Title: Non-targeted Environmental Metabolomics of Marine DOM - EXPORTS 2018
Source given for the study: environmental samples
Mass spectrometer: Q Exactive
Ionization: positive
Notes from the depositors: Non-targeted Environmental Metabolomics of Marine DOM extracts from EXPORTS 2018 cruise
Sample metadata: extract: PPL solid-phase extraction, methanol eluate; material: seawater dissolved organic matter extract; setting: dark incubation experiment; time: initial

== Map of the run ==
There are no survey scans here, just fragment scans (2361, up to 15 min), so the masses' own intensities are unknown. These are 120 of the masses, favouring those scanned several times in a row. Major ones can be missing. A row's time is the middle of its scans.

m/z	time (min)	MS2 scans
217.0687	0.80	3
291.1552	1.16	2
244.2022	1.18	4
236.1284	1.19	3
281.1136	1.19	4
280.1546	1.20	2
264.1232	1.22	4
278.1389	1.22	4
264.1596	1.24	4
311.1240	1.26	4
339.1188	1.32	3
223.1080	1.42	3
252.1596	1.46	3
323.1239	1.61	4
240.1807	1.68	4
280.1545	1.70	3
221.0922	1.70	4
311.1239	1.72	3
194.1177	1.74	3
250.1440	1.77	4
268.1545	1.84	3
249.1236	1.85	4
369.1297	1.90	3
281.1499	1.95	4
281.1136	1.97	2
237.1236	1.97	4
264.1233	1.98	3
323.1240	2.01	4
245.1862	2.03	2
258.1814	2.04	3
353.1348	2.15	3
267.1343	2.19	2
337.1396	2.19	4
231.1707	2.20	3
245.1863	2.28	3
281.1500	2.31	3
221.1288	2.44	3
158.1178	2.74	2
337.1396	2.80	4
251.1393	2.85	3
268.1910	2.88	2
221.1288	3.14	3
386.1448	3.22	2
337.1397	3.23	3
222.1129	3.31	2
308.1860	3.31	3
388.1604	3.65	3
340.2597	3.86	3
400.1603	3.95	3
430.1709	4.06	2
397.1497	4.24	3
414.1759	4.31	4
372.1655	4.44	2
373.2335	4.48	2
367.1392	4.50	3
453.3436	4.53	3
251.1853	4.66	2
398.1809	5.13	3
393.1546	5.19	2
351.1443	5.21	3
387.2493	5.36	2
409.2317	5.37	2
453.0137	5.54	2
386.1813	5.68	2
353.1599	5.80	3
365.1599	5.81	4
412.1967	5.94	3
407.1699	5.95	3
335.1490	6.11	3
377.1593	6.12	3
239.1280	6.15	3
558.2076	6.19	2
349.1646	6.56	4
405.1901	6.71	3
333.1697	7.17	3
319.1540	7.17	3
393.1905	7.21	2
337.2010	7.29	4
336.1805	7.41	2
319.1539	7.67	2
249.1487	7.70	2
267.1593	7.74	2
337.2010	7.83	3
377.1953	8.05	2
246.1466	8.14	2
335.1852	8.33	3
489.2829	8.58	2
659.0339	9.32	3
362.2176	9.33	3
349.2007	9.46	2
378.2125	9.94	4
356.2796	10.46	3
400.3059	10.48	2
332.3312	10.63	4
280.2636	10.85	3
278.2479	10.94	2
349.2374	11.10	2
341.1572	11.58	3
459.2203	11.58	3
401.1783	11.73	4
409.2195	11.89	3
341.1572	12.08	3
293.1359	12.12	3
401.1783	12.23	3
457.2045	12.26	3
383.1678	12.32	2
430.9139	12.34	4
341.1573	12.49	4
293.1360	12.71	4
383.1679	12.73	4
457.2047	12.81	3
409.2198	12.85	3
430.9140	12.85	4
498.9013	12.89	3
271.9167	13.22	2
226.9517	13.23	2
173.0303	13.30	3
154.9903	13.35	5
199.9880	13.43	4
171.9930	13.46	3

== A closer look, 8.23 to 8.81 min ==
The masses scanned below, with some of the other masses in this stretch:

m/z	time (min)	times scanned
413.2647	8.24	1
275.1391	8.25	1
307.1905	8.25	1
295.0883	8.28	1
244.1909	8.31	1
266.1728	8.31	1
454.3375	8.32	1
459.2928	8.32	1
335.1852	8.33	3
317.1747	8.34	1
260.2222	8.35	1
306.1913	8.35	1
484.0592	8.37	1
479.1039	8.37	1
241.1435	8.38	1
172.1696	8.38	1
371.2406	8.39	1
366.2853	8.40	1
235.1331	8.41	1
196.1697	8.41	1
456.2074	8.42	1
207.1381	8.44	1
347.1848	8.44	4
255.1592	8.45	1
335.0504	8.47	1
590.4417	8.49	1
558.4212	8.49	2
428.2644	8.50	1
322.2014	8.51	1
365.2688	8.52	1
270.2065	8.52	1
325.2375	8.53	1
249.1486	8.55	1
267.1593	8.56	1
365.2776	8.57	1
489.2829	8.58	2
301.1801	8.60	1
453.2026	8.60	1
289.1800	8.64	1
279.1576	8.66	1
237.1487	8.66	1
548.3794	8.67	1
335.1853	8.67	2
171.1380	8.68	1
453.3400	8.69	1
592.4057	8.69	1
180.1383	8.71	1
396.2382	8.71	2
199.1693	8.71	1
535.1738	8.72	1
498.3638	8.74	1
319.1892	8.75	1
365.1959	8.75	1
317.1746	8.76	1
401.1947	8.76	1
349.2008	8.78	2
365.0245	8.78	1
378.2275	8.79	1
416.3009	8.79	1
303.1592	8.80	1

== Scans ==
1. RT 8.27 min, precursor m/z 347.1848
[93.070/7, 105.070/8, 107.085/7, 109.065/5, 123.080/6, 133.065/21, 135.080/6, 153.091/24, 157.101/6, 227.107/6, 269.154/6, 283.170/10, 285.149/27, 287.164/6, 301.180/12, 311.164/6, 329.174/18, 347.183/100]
The ion is C20H27O5+. (p = 1.00).
Annotated peaks:
  93.070 = C7H9+
  105.070 = C8H9+
  107.085 = C8H11+
  109.065 = C7H9O+
  133.065 = C9H9O+
  135.080 = C9H11O+
  153.091 = C9H13O2+
  157.101 = C12H13+
  227.107 = C15H15O2+
  269.154 = C18H21O2+
  283.170 = C19H23O2+
  285.149 = C18H21O3+
  287.164 = C18H23O3+
  301.180 = C19H25O3+
  311.164 = C20H23O3+
  329.174 = C20H25O4+
  347.183 = C20H27O5+ (precursor)

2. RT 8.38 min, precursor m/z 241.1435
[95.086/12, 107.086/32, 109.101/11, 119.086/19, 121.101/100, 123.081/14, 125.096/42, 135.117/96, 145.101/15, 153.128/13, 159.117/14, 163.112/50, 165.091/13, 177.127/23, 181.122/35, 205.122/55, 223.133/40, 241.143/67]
Ion C13H21O4+, likely [M+H]+ of C13H20O4; structure open. (p = 0.96).
Annotated peaks:
  95.086 = C7H11+
  107.086 = C8H11+
  109.101 = C8H13+
  119.086 = C9H11+
  121.101 = C9H13+
  125.096 = C8H13O+
  135.117 = C10H15+
  145.101 = C11H13+
  153.128 = C10H17O+
  159.117 = C12H15+
  163.112 = C11H15O+
  165.091 = C10H13O2+
  177.127 = C12H17O+
  181.122 = C11H17O2+
  205.122 = C13H17O2+
  223.133 = C13H19O3+
  241.143 = C13H21O4+ (precursor)

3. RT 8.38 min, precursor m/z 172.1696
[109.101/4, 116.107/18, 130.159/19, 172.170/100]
Ion C10H22NO+, likely [M+H]+ of C10H21NO; structure open. (p = 0.98). Class: Carboxylic acids and derivatives.
Structure candidates for C10H21NO [M+H]+, most likely first:
  N,N-Dibutylacetamide, CCCCN(CCCC)C(C)=O: 0.17
  none of these: 0.83
Annotated peaks:
  109.101 = C8H13+
  116.107 = C6H14NO+
  130.159 = C8H20N+
  172.170 = C10H22NO+ (precursor)

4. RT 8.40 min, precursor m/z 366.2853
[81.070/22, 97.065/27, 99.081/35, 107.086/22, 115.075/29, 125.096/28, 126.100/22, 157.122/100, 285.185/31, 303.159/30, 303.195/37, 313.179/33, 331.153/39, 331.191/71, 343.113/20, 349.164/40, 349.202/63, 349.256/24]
Ion C18H40NO6+, likely [M+NH4]+ of C18H36O6; structure open. Some main peaks are unassigned, so the spectrum may be mixed.

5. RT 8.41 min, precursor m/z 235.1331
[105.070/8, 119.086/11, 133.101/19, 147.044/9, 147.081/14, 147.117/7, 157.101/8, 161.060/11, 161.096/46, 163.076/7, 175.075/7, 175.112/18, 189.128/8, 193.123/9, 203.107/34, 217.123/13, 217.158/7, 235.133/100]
The ion is C14H19O3+. (p = 1.00).
Annotated peaks:
  105.070 = C8H9+
  119.086 = C9H11+
  133.101 = C10H13+
  147.044 = C9H7O2+
  147.081 = C10H11O+
  147.117 = C11H15+
  157.101 = C12H13+
  161.060 = C10H9O2+
  161.096 = C11H13O+
  163.076 = C10H11O2+
  175.075 = C11H11O2+
  175.112 = C12H15O+
  189.128 = C13H17O+
  193.123 = C12H17O2+
  203.107 = C13H15O2+
  217.123 = C14H17O2+
  235.133 = C14H19O3+ (precursor)

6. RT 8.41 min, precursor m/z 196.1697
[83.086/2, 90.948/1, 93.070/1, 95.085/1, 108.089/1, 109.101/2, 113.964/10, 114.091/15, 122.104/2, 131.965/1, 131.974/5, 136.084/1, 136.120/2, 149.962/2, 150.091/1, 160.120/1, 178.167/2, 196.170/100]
Best ion formula, uncertain: C12H22NO+.

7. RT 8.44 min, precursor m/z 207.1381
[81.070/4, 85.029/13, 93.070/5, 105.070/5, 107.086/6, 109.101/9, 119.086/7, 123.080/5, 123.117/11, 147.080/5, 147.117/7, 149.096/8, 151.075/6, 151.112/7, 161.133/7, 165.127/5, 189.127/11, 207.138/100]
The ion is C13H19O2+. (p = 0.99).
Annotated peaks:
  81.070 = C6H9+
  85.029 = C4H5O2+
  93.070 = C7H9+
  105.070 = C8H9+
  107.086 = C8H11+
  109.101 = C8H13+
  119.086 = C9H11+
  123.117 = C9H15+
  147.080 = C10H11O+
  147.117 = C11H15+
  149.096 = C10H13O+
  151.075 = C9H11O2+
  151.112 = C10H15O+
  161.133 = C12H17+
  165.127 = C11H17O+
  189.127 = C13H17O+
  207.138 = C13H19O2+ (precursor)

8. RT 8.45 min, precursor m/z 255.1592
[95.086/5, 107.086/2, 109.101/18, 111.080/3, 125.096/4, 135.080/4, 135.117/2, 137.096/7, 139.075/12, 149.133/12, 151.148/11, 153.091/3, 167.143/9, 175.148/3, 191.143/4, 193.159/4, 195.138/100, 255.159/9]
The ion is C14H23O4+. (p = 0.99).
Annotated peaks:
  95.086 = C7H11+
  109.101 = C8H13+
  125.096 = C8H13O+
  137.096 = C9H13O+
  139.075 = C8H11O2+
  149.133 = C11H17+
  151.148 = C11H19+
  167.143 = C11H19O+
  191.143 = C13H19O+
  195.138 = C12H19O2+
  255.159 = C14H23O4+ (precursor)

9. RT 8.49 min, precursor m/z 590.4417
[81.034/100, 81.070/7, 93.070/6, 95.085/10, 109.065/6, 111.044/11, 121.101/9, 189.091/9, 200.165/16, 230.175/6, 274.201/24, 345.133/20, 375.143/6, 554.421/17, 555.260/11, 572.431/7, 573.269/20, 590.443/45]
The ion is C35H60NO6+. (p = 0.95).
Annotated peaks:
  81.034 = C5H5O+
  81.070 = C6H9+
  93.070 = C7H9+
  95.085 = C7H11+
  109.065 = C7H9O+
  111.044 = C6H7O2+
  121.101 = C9H13+
  189.091 = C12H13O2+
  200.165 = C11H22NO2+
  230.175 = C12H24NO3+
  274.201 = C14H28NO4+
  554.421 = C35H56NO4+
  572.431 = C35H58NO5+
  590.443 = C35H60NO6+ (precursor)

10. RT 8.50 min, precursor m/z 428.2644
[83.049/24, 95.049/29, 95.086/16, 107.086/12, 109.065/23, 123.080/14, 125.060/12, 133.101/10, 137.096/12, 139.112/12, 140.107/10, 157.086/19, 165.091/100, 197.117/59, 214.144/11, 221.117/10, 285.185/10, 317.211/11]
The ion is C22H38NO7+. (p = 1.00).
Annotated peaks:
  83.049 = C5H7O+
  95.049 = C6H7O+
  95.086 = C7H11+
  107.086 = C8H11+
  109.065 = C7H9O+
  125.060 = C7H9O2+
  133.101 = C10H13+
  137.096 = C9H13O+
  139.112 = C9H15O+
  140.107 = C8H14NO+
  157.086 = C8H13O3+
  165.091 = C10H13O2+
  197.117 = C11H17O3+
  214.144 = C11H20NO3+
  221.117 = C13H17O3+
  285.185 = C19H25O2+
  317.211 = C20H29O3+

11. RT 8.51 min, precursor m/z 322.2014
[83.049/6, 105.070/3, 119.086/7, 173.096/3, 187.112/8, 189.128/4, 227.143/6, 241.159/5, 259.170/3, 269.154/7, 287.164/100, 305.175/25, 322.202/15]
Level 3: related to the [M+NH4]+ ion of Psilostachyin B, C=C1C(=O)OC2C1CCC(C)=C1CCC(=O)OC12C, with +C3H6 (+42.0470 Da). 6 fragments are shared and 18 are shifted. Likely C18H24O4, observed as [M+NH4]+. The formula is firmer than the structure.
Annotated peaks:
  105.070 = C8H9+
  119.086 = C9H11+
  187.112 = C13H15O+
  189.128 = C13H17O+
  227.143 = C16H19O+
  241.159 = C17H21O+
  259.170 = C17H23O2+
  269.154 = C18H21O2+
  287.164 = C18H23O3+
  305.175 = C18H25O4+
  322.202 = C18H28NO4+ (precursor)

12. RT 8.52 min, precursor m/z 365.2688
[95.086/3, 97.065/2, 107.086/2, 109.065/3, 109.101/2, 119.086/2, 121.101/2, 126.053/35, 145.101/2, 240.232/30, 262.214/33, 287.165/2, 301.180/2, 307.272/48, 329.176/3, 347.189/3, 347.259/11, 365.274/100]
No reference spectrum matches. No confident formula. Mass differences fit H2O to 347.259. Fragments with one fitting formula: 109.065 C7H9O+, 95.086 C7H11+.

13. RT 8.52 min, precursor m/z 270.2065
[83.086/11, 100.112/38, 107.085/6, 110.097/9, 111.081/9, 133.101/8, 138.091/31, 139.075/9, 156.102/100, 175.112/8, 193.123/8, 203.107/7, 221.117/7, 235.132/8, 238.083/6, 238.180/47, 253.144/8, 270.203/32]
Ion C15H28NO3+, likely [M+H]+ of C15H27NO3; structure open. (p = 0.90). Class: Fatty Acyls.
Annotated peaks:
  83.086 = C6H11+
  100.112 = C6H14N+
  107.085 = C8H11+
  110.097 = C7H12N+
  111.081 = C7H11O+
  133.101 = C10H13+
  138.091 = C8H12NO+
  139.075 = C8H11O2+
  156.102 = C8H14NO2+
  175.112 = C12H15O+
  193.123 = C12H17O2+
  238.180 = C14H24NO2+

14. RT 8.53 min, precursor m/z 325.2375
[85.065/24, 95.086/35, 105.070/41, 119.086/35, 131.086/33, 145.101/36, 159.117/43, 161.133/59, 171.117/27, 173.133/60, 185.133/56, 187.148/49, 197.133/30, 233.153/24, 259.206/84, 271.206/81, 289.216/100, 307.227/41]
The ion is C19H33O4+. (p = 0.99).
Annotated peaks:
  85.065 = C5H9O+
  95.086 = C7H11+
  105.070 = C8H9+
  119.086 = C9H11+
  131.086 = C10H11+
  145.101 = C11H13+
  159.117 = C12H15+
  161.133 = C12H17+
  171.117 = C13H15+
  173.133 = C13H17+
  259.206 = C18H27O+
  271.206 = C19H27O+
  289.216 = C19H29O2+
  307.227 = C19H31O3+

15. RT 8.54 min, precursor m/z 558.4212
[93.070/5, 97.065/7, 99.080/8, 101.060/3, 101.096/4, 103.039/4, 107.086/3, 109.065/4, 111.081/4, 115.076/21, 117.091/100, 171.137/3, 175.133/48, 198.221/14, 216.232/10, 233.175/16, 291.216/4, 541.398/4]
Tentatively PPG (9), CC(O)COC(C)COC(C)COC(C)COC(C)COC(C)COC(C)COC(C)COC(C)CO (C27H56O10, [M+NH4]+). (p = 0.65). Class: Organooxygen compounds.
Structure candidates for C27H56O10 [M+NH4]+, most likely first:
  PPG (9), CC(O)COC(C)COC(C)COC(C)COC(C)COC(C)COC(C)COC(C)COC(C)CO: 0.65
  none of these: 0.35
Annotated peaks:
  93.070 = C7H9+
  97.065 = C6H9O+
  99.080 = C6H11O+
  101.096 = C6H13O+
  109.065 = C7H9O+
  115.076 = C6H11O2+
  117.091 = C6H13O2+
  175.133 = C9H19O3+
  198.221 = C13H28N+
  216.232 = C13H30NO+
  233.175 = C12H25O4+

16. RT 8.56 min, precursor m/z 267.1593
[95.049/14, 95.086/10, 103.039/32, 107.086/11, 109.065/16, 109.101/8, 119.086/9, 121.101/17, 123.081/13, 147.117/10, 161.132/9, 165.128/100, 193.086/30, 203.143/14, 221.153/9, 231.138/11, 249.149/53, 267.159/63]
The ion is C15H23O4+. (p = 1.00).
Annotated peaks:
  95.049 = C6H7O+
  95.086 = C7H11+
  103.039 = C4H7O3+
  107.086 = C8H11+
  109.065 = C7H9O+
  109.101 = C8H13+
  119.086 = C9H11+
  121.101 = C9H13+
  147.117 = C11H15+
  161.132 = C12H17+
  165.128 = C11H17O+
  193.086 = C11H13O3+
  203.143 = C14H19O+
  221.153 = C14H21O2+
  231.138 = C15H19O2+
  249.149 = C15H21O3+
  267.159 = C15H23O4+ (precursor)

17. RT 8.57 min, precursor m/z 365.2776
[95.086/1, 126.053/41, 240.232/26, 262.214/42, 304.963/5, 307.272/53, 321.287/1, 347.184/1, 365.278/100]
Lauramidopropyl betaine, CCCCCCCCCCCC(=O)NCCC[N+](C)(C)CC(=O)[O-] or a close isomer (C19H38N2O3, [M+Na]+). (p = 0.94). Class: Carboxylic acids and derivatives.
Annotated peaks:
  126.053 = C4H9NNaO2+
  240.232 = C15H30NO+
  262.214 = C15H29NNaO+
  307.272 = C17H36N2NaO+
  365.278 = C19H38N2NaO3+ (precursor)

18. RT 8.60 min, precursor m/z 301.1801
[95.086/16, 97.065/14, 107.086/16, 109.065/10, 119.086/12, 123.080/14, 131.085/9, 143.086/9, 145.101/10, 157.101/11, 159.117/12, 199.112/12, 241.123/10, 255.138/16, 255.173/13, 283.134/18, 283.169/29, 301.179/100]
The ion is C19H25O3+. (p = 1.00).
Annotated peaks:
  95.086 = C7H11+
  97.065 = C6H9O+
  107.086 = C8H11+
  109.065 = C7H9O+
  119.086 = C9H11+
  131.085 = C10H11+
  143.086 = C11H11+
  145.101 = C11H13+
  157.101 = C12H13+
  159.117 = C12H15+
  199.112 = C14H15O+
  241.123 = C16H17O2+
  255.138 = C17H19O2+
  283.169 = C19H23O2+
  301.179 = C19H25O3+ (precursor)

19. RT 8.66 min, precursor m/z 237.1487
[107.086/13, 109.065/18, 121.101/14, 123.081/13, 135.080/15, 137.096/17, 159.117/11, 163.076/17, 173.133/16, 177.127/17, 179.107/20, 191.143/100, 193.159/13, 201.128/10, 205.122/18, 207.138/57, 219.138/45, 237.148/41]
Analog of Terrecyclic Acid (C=C1C(=O)CC2C3CCC(C(=O)O)C12CC3(C)C); mass difference -12.0000, -C. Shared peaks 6, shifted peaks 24. That gives C14H20O3 ([M+H]+). The scaffold is a hypothesis.
Annotated peaks:
  107.086 = C8H11+
  109.065 = C7H9O+
  121.101 = C9H13+
  135.080 = C9H11O+
  159.117 = C12H15+
  163.076 = C10H11O2+
  173.133 = C13H17+
  177.127 = C12H17O+
  191.143 = C13H19O+
  201.128 = C14H17O+
  207.138 = C13H19O2+
  219.138 = C14H19O2+
  237.148 = C14H21O3+ (precursor)

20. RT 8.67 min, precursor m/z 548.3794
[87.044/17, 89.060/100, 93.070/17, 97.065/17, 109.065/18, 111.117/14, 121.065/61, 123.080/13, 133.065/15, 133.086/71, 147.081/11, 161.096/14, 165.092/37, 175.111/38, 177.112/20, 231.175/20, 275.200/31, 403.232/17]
Ion C28H54NO9+, likely [M+NH4]+ of C28H50O9; structure open. (p = 0.97).
Annotated peaks:
  87.044 = C4H7O2+
  89.060 = C4H9O2+
  93.070 = C7H9+
  97.065 = C6H9O+
  109.065 = C7H9O+
  111.117 = C8H15+
  121.065 = C8H9O+
  133.065 = C9H9O+
  133.086 = C6H13O3+
  147.081 = C10H11O+
  161.096 = C11H13O+
  165.092 = C10H13O2+
  175.111 = C12H15O+
  177.112 = C8H17O4+
  231.175 = C16H23O+
  275.200 = C18H27O2+

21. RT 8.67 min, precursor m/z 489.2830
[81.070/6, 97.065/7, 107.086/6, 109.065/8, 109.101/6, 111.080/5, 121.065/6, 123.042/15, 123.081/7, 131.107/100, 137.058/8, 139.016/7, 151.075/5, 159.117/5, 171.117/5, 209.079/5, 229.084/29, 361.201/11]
Best ion formula, uncertain: C21H46O10P+. (p = 0.64).
Annotated peaks:
  81.070 = C6H9+
  97.065 = C6H9O+
  107.086 = C8H11+
  109.065 = C7H9O+
  109.101 = C8H13+
  111.080 = C7H11O+
  121.065 = C8H9O+
  131.107 = C7H15O2+
  139.016 = C3H8O4P+
  151.075 = C9H11O2+
  159.117 = C12H15+
  171.117 = C13H15+
  229.084 = C7H18O6P+

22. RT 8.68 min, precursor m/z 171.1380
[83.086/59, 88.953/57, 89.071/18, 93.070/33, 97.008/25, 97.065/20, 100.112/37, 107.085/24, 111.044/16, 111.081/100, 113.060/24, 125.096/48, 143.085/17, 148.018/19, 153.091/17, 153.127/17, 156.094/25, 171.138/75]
Ion C10H19O2+, likely [M+H]+ of C10H18O2; structure open. (p = 0.97).
Annotated peaks:
  83.086 = C6H11+
  93.070 = C7H9+
  97.065 = C6H9O+
  107.085 = C8H11+
  111.081 = C7H11O+
  113.060 = C6H9O2+
  125.096 = C8H13O+
  153.127 = C10H17O+
  171.138 = C10H19O2+ (precursor)

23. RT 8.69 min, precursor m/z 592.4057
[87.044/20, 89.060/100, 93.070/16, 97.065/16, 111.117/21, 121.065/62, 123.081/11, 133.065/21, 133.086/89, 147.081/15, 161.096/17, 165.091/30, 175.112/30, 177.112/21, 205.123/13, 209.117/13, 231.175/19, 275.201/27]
[M+NH4]+ of C30H54O10; a weak lead is CCCCCCc1ccc(OCCOCCOCCOCCOCCOCCOCCOCCOCCO)cc1 or something close to it. (p = 0.50).
Annotated peaks:
  87.044 = C4H7O2+
  89.060 = C4H9O2+
  93.070 = C7H9+
  97.065 = C6H9O+
  111.117 = C8H15+
  121.065 = C8H9O+
  133.065 = C9H9O+
  133.086 = C6H13O3+
  147.081 = C10H11O+
  161.096 = C11H13O+
  165.091 = C10H13O2+
  175.112 = C12H15O+
  177.112 = C8H17O4+
  205.123 = C13H17O2+
  209.117 = C12H17O3+
  231.175 = C16H23O+
  275.201 = C18H27O2+

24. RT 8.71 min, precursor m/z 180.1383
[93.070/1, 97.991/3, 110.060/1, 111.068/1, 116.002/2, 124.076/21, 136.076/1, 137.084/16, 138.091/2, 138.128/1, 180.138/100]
The ion is C11H18NO+. (p = 1.00).
Annotated peaks:
  110.060 = C6H8NO+
  124.076 = C7H10NO+
  136.076 = C8H10NO+
  137.084 = C8H11NO+•
  138.091 = C8H12NO+
  180.138 = C11H18NO+ (precursor)

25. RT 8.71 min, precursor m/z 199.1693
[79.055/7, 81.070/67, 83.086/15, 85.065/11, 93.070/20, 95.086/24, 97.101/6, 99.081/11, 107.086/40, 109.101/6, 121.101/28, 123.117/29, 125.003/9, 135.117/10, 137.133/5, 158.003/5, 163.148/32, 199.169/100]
The ion is C12H23O2+. (p = 1.00).
Annotated peaks:
  79.055 = C6H7+
  81.070 = C6H9+
  83.086 = C6H11+
  85.065 = C5H9O+
  93.070 = C7H9+
  95.086 = C7H11+
  97.101 = C7H13+
  99.081 = C6H11O+
  107.086 = C8H11+
  109.101 = C8H13+
  121.101 = C9H13+
  123.117 = C9H15+
  135.117 = C10H15+
  137.133 = C10H17+
  163.148 = C12H19+
  199.169 = C12H23O2+ (precursor)

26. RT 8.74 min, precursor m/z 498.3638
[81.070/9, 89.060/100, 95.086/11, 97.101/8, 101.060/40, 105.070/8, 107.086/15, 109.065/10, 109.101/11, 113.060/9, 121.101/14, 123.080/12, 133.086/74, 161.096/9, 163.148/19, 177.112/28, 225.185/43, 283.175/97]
Ion C24H52NO9+, likely [M+NH4]+ of C24H48O9; structure open. (p = 0.81).
Annotated peaks:
  81.070 = C6H9+
  89.060 = C4H9O2+
  95.086 = C7H11+
  97.101 = C7H13+
  101.060 = C5H9O2+
  105.070 = C8H9+
  107.086 = C8H11+
  109.065 = C7H9O+
  109.101 = C8H13+
  113.060 = C6H9O2+
  121.101 = C9H13+
  133.086 = C6H13O3+
  161.096 = C11H13O+
  163.148 = C12H19+
  177.112 = C8H17O4+
  225.185 = C14H25O2+
  283.175 = C12H27O7+

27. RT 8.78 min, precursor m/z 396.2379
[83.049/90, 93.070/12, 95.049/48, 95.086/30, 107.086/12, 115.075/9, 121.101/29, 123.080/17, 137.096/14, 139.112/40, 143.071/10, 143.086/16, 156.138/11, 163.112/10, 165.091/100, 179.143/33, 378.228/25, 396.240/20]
The ion is C21H34NO6+. (p = 1.00).
Annotated peaks:
  83.049 = C5H7O+
  93.070 = C7H9+
  95.049 = C6H7O+
  95.086 = C7H11+
  107.086 = C8H11+
  115.075 = C6H11O2+
  121.101 = C9H13+
  137.096 = C9H13O+
  139.112 = C9H15O+
  143.071 = C7H11O3+
  143.086 = C11H11+
  156.138 = C9H18NO+
  163.112 = C11H15O+
  165.091 = C10H13O2+
  179.143 = C12H19O+
  378.228 = C21H32NO5+
  396.240 = C21H34NO6+ (precursor)

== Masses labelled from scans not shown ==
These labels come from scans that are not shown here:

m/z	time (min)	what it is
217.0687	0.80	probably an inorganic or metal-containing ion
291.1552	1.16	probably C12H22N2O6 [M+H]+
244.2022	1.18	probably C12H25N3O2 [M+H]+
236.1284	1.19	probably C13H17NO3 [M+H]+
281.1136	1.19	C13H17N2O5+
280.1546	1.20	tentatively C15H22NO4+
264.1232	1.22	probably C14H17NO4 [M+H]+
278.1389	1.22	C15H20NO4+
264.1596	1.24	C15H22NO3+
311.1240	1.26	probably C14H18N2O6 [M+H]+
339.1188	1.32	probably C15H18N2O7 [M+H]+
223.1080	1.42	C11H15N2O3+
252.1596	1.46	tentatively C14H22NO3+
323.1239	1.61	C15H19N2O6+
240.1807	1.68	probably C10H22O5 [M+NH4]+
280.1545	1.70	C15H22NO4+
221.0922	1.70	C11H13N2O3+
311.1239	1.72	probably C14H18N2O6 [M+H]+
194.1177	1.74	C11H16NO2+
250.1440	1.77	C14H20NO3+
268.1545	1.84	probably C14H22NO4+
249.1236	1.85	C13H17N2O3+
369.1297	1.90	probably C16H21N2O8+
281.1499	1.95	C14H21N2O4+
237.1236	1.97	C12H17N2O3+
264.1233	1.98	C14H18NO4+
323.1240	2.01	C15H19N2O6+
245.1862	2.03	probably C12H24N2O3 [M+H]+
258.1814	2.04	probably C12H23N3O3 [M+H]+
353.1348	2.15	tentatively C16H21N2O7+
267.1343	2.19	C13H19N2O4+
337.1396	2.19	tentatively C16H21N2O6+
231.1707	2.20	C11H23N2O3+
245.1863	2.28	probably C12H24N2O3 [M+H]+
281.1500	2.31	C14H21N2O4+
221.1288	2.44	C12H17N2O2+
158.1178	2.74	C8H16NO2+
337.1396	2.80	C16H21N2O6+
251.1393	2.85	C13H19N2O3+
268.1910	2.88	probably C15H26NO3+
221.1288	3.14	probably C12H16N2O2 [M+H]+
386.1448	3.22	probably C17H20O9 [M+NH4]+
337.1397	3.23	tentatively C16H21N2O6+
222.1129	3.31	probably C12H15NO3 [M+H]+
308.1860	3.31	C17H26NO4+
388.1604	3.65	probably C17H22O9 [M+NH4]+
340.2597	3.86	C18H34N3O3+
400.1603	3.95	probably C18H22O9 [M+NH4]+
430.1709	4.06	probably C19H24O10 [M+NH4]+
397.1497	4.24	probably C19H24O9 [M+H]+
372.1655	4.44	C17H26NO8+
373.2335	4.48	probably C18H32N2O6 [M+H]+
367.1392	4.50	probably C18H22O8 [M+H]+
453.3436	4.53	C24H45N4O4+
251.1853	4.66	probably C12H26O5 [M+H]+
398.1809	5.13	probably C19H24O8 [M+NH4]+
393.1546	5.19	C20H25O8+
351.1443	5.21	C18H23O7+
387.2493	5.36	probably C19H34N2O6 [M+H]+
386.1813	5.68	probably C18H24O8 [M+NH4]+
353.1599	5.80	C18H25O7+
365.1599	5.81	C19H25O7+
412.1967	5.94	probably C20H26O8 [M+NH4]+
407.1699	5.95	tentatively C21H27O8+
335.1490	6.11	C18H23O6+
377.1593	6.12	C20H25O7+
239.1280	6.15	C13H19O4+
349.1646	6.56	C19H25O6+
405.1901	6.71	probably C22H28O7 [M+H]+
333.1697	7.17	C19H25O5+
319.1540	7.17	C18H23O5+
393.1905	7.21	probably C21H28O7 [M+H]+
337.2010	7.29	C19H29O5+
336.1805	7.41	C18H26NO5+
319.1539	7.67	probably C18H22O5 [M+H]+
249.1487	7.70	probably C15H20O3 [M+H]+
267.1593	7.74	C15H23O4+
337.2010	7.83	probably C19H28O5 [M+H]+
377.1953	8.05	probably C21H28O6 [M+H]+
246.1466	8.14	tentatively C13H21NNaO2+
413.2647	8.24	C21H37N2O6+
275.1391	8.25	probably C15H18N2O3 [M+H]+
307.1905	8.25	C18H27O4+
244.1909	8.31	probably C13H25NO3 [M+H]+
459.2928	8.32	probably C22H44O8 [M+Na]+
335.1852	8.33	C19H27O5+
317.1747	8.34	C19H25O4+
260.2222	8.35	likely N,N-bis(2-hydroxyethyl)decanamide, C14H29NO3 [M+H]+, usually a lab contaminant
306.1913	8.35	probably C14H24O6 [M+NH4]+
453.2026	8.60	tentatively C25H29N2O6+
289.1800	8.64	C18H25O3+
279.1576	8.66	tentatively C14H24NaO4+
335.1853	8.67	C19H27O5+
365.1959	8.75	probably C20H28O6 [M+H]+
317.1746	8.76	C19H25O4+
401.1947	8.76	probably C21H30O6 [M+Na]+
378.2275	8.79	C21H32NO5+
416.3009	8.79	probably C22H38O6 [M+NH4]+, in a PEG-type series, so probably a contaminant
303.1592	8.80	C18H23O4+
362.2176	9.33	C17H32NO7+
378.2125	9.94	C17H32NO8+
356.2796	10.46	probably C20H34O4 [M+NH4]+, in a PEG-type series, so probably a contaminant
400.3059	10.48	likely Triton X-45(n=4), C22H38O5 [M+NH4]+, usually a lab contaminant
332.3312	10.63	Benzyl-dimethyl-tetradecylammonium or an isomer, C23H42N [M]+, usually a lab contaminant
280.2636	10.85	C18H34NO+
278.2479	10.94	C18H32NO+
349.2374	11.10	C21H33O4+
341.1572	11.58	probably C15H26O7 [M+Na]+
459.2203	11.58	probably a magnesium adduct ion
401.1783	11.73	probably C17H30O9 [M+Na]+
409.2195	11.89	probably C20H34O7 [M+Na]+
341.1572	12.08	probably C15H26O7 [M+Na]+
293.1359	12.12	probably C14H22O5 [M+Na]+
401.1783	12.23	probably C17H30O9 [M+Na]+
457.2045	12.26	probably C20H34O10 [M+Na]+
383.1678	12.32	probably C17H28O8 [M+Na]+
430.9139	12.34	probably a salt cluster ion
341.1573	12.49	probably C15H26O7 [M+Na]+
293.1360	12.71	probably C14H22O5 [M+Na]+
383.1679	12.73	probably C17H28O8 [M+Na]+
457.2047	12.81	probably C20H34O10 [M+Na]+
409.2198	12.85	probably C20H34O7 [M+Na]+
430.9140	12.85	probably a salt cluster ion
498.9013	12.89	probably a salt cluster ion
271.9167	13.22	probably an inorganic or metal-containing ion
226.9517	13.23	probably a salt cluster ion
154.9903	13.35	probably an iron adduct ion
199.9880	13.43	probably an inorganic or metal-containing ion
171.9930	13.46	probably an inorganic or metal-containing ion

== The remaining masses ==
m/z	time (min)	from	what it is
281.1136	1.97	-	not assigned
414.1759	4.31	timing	probably [M+NH4]+ of the molecule that gives 397.1497 (C19H24O9)
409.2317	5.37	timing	probably [M+Na]+ of the molecule that gives 387.2493 (C19H34N2O6)
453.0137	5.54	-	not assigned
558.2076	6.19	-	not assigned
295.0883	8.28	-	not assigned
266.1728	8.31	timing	probably [M+Na]+ of the molecule that gives 244.1909 (C13H25NO3)
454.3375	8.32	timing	probably [M+NH4]+ of the molecule that gives 459.2928 (C22H44O8)
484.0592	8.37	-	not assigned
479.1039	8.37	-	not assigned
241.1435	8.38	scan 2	probably C13H20O4 [M+H]+
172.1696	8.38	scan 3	probably C10H21NO [M+H]+
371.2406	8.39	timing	probably [M+Na]+ of the molecule that gives 366.2853 (C18H36O6)
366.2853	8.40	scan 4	probably C18H36O6 [M+NH4]+ (the spectrum may be mixed)
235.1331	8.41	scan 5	C14H19O3+
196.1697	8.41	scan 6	tentatively C12H22NO+
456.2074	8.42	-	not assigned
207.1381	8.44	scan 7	C13H19O2+
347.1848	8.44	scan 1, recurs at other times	C20H27O5+ (perhaps background, or a peak's tail)
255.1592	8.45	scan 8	C14H23O4+
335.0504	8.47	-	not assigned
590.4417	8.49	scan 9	C35H60NO6+
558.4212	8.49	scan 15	tentatively PPG (9), C27H56O10 [M+NH4]+, usually a lab contaminant
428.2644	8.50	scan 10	C22H38NO7+
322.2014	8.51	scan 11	probably C18H24O4 [M+NH4]+
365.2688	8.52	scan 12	not assigned
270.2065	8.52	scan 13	probably C15H27NO3 [M+H]+
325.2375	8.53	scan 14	C19H33O4+
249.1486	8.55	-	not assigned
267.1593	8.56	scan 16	C15H23O4+
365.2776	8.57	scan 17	Lauramidopropyl betaine or an isomer, C19H38N2O3 [M+Na]+, usually a lab contaminant
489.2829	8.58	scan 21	tentatively C21H46O10P+
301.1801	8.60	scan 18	C19H25O3+
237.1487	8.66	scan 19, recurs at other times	probably C14H20O3 [M+H]+ (perhaps background, or a peak's tail)
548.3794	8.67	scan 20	probably C28H50O9 [M+NH4]+, in a PEG-type series, so probably a contaminant
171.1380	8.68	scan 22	probably C10H18O2 [M+H]+
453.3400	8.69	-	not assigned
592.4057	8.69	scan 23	tentatively CCCCCCc1ccc(OCCOCCOCCOCCOCCOCCOCCOCCOCCO)cc1 or an isomer, C30H54O10 [M+NH4]+, usually a lab contaminant
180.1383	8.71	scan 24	C11H18NO+
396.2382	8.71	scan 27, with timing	probably [M+NH4]+ of the molecule that gives 401.1947 (C21H30O6)
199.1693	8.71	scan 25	C12H23O2+
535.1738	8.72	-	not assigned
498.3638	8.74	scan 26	probably C24H48O9 [M+NH4]+
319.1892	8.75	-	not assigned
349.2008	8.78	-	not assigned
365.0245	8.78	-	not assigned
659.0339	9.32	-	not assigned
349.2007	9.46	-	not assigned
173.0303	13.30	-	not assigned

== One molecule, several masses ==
- At 4.24 min, 2 masses probably come from one molecule, C19H24O9: 397.1497 [M+H]+ and 414.1759 [M+NH4]+.
- At 5.36 min, 2 masses probably come from one molecule, C19H34N2O6: 387.2493 [M+H]+ and 409.2317 [M+Na]+.
- At 8.31 min, 2 masses probably come from one molecule, C13H25NO3: 244.1909 [M+H]+ and 266.1728 [M+Na]+.
- At 8.32 min, 2 masses probably come from one molecule, C22H44O8: 459.2928 [M+Na]+ and 454.3375 [M+NH4]+.
- At 8.40 min, 2 masses probably come from one molecule, C18H36O6: 366.2853 [M+NH4]+ and 371.2406 [M+Na]+.
- At 8.76 min, 2 masses probably come from one molecule, C21H30O6: 401.1947 [M+Na]+ and 396.2382 [M+NH4]+.